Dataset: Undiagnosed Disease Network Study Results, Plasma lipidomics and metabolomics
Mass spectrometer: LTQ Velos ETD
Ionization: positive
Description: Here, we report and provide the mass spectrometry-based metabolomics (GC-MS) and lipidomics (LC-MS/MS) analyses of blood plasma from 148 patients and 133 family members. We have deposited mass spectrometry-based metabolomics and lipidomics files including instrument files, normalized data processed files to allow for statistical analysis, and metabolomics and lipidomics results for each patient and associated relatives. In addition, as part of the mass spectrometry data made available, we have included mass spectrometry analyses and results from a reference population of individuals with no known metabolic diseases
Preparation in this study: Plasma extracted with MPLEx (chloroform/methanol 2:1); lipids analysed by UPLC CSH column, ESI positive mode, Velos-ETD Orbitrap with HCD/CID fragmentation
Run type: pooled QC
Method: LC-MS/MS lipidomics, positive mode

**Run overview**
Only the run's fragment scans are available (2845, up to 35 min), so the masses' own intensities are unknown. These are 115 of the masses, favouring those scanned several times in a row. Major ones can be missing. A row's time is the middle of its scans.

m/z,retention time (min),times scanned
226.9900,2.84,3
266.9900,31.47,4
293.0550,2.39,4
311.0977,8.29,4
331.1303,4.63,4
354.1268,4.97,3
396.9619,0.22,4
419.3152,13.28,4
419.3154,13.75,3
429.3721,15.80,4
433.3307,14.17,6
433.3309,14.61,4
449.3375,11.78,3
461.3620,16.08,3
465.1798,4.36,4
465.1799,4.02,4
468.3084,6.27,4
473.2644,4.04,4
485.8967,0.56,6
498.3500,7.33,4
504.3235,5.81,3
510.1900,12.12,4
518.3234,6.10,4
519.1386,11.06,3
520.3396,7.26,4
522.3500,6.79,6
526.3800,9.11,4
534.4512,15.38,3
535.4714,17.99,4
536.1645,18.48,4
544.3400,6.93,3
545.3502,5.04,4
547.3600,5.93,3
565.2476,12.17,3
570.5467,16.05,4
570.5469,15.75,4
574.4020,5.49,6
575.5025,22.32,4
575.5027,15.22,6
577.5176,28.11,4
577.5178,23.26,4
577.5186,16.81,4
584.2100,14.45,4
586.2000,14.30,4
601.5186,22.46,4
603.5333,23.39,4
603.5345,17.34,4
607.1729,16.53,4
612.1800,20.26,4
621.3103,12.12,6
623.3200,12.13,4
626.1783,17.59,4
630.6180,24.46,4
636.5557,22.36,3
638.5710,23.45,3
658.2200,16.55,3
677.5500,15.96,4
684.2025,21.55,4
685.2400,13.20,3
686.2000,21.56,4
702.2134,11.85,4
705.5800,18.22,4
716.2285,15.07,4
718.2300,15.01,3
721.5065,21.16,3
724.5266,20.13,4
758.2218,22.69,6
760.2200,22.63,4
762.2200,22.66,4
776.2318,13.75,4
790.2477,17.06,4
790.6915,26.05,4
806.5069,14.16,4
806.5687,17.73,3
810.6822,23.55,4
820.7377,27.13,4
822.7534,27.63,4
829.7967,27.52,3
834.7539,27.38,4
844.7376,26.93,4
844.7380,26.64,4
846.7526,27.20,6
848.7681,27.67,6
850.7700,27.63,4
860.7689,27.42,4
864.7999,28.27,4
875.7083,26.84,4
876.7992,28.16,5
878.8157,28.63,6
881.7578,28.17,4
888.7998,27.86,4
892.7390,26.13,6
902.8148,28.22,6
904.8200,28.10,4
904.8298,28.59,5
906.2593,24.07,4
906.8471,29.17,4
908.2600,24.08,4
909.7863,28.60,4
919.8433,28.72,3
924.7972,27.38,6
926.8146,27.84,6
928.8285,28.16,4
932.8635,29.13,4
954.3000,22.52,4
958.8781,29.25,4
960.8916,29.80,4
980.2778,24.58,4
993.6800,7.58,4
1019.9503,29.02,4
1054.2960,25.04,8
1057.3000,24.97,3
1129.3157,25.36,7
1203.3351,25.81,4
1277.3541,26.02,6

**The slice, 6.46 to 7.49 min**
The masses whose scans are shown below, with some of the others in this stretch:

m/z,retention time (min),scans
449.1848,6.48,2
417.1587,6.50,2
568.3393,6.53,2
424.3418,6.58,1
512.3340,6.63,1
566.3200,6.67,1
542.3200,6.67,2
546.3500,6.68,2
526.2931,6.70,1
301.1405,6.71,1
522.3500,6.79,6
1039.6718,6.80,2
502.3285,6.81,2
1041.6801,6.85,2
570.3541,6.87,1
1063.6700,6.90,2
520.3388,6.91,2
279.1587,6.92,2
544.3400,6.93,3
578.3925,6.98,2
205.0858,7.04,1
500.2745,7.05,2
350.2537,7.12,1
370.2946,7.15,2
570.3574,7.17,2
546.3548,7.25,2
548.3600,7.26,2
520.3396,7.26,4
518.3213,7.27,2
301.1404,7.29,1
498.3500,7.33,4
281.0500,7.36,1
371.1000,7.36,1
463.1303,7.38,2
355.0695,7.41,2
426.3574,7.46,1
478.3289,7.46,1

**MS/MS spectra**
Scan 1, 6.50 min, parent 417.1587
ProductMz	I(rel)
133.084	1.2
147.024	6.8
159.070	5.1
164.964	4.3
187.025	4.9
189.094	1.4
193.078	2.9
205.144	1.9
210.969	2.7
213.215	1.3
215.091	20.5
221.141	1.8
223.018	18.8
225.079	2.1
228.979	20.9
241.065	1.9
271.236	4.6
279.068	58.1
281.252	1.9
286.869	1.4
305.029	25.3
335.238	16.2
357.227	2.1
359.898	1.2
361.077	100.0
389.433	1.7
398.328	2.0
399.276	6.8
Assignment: Tentative composition C19H31O6P2+. This scan alone may not settle the call. Much of the strong signal is not assigned to this ion.

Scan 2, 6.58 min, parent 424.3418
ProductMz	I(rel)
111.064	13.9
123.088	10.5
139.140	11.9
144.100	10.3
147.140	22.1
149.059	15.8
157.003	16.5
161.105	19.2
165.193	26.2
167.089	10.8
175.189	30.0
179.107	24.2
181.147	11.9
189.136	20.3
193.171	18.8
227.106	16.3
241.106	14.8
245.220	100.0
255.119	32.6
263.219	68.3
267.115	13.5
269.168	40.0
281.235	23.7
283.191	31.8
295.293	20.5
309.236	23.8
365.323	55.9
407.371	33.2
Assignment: Tentative composition C25H46NO4+. This scan alone may not settle the call. Much of the strong signal is not assigned to this ion.

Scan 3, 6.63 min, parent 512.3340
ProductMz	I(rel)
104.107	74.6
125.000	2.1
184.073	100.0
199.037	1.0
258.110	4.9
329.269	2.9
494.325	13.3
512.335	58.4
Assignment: Tentatively the lipid LPC 16:0;O (C24H50NO8P, [M+H]+). Confidence 0.97.
Peak assignments:
- 512.335 precursor
- 494.325 C24H49NO7P+ (H2O lost)
- 258.110 C8H21NO6P+
- 184.073 C5H15NO4P+
- 104.107 C5H14NO+

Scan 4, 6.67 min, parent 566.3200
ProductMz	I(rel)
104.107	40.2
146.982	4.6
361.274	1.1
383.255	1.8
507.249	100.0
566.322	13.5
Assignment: Likely the lipid LPC 20:4 (C28H50NO7P, [M+Na]+). Confidence 0.89.
Peak assignments:
- 566.322 precursor
- 507.249 C25H41NaO7P+ (C3H9N lost)
- 146.982 C2H5NaO4P+
- 104.107 C5H14NO+

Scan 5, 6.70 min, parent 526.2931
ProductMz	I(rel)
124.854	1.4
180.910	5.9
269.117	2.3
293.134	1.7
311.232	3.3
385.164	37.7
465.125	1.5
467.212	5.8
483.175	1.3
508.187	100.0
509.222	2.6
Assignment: Tentative composition C30H36N7O2+. This scan alone may not settle the call. Much of the strong signal is not assigned to this ion.

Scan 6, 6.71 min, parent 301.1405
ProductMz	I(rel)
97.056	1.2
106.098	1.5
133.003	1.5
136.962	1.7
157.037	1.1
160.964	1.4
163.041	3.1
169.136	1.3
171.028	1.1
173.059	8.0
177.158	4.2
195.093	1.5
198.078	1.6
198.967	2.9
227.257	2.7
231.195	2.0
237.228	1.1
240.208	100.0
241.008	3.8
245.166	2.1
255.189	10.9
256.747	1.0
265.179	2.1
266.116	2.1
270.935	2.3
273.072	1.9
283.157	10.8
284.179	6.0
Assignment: Ion formula C16H22NaO4+; adduct and structure open. Another ion of the same compound would help confirm this. Much of the strong signal is not assigned to this ion.

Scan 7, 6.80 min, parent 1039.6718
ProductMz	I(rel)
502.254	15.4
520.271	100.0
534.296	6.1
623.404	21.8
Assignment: Tentative composition C52H101N2O14P2+. This scan alone may not settle the call. Much of the strong signal is not assigned to this ion.

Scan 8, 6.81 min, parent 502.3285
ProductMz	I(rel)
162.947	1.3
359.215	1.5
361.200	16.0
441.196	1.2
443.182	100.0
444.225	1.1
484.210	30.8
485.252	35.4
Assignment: Tentative composition C26H49NO6P+. This scan alone may not settle the call. Much of the strong signal is not assigned to this ion.

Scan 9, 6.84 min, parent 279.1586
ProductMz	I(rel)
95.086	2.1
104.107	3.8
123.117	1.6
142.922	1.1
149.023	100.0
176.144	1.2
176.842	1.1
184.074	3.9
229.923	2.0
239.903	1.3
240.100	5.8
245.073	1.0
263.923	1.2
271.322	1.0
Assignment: Tentatively Dibutyl phthalate, CCCCOC(=O)c1ccccc1C(=O)OCCCC or a related isomer (C16H22O4, [M+H]+). Confidence 0.51.
Peak assignments:
- 149.023 C8H5O3+

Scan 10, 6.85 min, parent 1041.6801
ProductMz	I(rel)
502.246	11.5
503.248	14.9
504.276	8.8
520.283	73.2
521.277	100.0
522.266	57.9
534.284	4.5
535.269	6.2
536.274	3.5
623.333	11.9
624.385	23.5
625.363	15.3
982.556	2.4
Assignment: Tentative composition C52H101N2O14P2+. The selected precursor is its M+2 isotope peak.

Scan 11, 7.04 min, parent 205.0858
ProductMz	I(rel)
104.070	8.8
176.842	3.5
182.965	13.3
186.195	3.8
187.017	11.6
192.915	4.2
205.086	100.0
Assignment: Tentative composition C12H13O3+. This scan alone may not settle the call.

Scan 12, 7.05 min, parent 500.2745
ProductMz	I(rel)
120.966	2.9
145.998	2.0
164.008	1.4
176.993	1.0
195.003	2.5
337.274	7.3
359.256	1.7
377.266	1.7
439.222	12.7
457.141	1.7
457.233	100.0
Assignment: Tentatively the lipid LPE 18:2 (C23H44NO7P, [M+Na]+). Confidence 0.53.
Peak assignments:
- 457.233 C21H39NaO7P+ (C2H5N lost)
- 439.222 C21H37NaO6P+ (C2H7NO lost)
- 337.274 C21H37O3+

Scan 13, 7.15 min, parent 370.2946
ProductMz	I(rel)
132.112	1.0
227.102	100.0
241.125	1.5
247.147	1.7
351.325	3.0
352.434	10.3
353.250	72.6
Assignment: Ion formula C21H40NO4+; adduct and structure open. This scan alone may not settle the call. Much of the strong signal is not assigned to this ion.

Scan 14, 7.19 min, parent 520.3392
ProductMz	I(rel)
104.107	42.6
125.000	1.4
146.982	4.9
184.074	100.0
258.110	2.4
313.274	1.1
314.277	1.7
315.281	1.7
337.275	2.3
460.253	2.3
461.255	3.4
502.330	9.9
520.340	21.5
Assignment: Ion C26H51NO7P+, likely [M+H]+ of C26H50NO7P; structure open. Confidence 0.96.
Peak assignments:
- 520.340 precursor
- 502.330 C26H49NO6P+ (H2O lost)
- 184.074 C5H15NO4P+
- 104.107 C5H14NO+

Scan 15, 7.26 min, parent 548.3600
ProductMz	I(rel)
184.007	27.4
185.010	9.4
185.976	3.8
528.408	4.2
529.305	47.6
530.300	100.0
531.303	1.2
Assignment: Tentative composition C28H53NO7P+. The selected precursor is its M+2 isotope peak.

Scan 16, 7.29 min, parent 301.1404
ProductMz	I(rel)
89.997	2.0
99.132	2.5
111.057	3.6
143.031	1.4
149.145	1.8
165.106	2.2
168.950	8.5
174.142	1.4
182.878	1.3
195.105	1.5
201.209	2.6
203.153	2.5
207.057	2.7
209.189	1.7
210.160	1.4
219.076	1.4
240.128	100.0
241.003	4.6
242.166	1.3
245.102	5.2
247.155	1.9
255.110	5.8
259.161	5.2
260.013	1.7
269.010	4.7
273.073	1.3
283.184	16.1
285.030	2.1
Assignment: Ion formula C16H22NaO4+; adduct and structure open. Another ion of the same compound would help confirm this. Much of the strong signal is not assigned to this ion.

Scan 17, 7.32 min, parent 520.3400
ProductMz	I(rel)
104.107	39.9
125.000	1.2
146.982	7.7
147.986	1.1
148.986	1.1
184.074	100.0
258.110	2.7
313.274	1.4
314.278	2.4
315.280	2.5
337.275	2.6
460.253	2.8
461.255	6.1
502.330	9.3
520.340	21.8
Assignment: Ion C26H51NO7P+, likely [M+H]+ of C26H50NO7P; structure open. Confidence 0.96. Likely class: Glycerophospholipids.
Peak assignments:
- 520.340 precursor
- 502.330 C26H49NO6P+ (H2O lost)
- 184.074 C5H15NO4P+
- 104.107 C5H14NO+

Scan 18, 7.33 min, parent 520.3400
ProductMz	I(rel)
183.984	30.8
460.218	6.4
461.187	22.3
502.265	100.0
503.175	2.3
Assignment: Ion formula C26H51NO7P+; adduct and structure open. This scan alone may not settle the call. Much of the strong signal is not assigned to this ion.

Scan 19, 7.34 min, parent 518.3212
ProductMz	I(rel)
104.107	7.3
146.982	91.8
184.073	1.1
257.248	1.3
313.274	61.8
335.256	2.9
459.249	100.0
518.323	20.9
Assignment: Tentatively the lipid LPC 16:0 (C24H50NO7P, [M+Na]+). Confidence 0.64.
Peak assignments:
- 518.323 precursor
- 459.249 C21H41NaO7P+ (C3H9N lost)
- 313.274 C19H37O3+
- 146.982 C2H5NaO4P+
- 104.107 C5H14NO+

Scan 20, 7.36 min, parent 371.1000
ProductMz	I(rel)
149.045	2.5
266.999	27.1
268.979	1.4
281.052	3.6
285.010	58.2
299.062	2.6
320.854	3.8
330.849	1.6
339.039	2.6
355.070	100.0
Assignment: Likely siloxane background ion. This scan alone may not settle the call. Confidence 0.92.

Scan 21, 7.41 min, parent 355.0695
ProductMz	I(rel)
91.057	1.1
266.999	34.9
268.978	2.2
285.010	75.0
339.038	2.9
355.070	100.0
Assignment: Likely siloxane background ion. Confidence 0.95.

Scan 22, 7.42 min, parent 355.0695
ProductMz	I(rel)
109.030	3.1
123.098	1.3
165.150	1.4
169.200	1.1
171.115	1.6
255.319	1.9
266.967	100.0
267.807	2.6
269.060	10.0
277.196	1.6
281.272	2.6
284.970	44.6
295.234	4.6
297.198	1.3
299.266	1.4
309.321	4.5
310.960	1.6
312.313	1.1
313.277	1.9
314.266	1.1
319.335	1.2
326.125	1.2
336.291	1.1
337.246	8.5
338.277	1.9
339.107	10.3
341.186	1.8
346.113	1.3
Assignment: Likely siloxane background ion. This scan alone may not settle the call. Confidence 0.93.

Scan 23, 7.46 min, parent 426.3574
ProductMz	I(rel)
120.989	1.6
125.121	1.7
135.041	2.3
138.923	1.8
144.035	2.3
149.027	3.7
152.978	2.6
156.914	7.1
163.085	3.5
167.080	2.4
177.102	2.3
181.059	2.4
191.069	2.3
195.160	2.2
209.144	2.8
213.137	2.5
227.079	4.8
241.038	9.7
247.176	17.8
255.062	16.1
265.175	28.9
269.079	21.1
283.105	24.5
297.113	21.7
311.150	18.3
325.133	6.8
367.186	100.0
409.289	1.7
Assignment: Tentative composition C25H48NO4+. Much of the strong signal is not assigned to this ion.

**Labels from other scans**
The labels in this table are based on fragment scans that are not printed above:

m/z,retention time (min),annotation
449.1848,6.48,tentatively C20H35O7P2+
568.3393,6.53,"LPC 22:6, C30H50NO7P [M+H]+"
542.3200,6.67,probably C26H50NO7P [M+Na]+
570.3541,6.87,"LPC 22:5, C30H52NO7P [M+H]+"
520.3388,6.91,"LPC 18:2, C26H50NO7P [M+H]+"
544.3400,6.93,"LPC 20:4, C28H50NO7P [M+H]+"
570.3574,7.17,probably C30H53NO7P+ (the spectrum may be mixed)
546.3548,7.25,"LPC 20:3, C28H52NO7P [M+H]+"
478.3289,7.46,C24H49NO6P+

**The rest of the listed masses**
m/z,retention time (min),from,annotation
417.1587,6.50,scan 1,tentatively C19H31O6P2+ (the spectrum may be mixed)
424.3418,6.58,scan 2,tentatively C25H46NO4+ (the spectrum may be mixed)
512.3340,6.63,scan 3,"tentatively LPC 16:0;O, C24H50NO8P [M+H]+"
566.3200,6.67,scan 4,"likely LPC 20:4, C28H50NO7P [M+Na]+"
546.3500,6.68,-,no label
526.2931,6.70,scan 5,tentatively C30H36N7O2+ (the spectrum may be mixed)
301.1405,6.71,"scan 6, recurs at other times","probably C16H22NaO4+ (the spectrum may be mixed) (perhaps background, or a peak's tail)"
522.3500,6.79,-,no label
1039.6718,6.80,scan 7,tentatively C52H101N2O14P2+ (the spectrum may be mixed)
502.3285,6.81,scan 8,tentatively C26H49NO6P+ (the spectrum may be mixed)
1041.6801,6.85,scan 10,perhaps an isotope peak of C52H101N2O14P2+
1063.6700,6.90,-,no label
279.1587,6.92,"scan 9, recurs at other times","tentatively Dibutyl phthalate or an isomer, C16H22O4 [M+H]+, usually a lab contaminant (perhaps background, or a peak's tail)"
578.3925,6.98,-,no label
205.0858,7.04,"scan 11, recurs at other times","tentatively C12H13O3+ (perhaps background, or a peak's tail)"
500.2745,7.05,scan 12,"tentatively LPE 18:2, C23H44NO7P [M+Na]+"
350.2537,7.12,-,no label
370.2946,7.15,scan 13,probably C21H40NO4+ (the spectrum may be mixed)
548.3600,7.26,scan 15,perhaps an isotope peak of C28H53NO7P+
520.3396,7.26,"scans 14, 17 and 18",probably C26H50NO7P [M+H]+
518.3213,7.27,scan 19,"tentatively LPC 16:0, C24H50NO7P [M+Na]+"
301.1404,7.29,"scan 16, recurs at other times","probably C16H22NaO4+ (the spectrum may be mixed) (perhaps background, or a peak's tail)"
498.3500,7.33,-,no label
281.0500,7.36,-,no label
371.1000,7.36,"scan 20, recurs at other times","probably a siloxane background ion (perhaps background, or a peak's tail)"
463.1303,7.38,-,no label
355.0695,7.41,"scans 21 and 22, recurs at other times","probably a siloxane background ion (perhaps background, or a peak's tail)"
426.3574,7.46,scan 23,tentatively C25H48NO4+ (the spectrum may be mixed)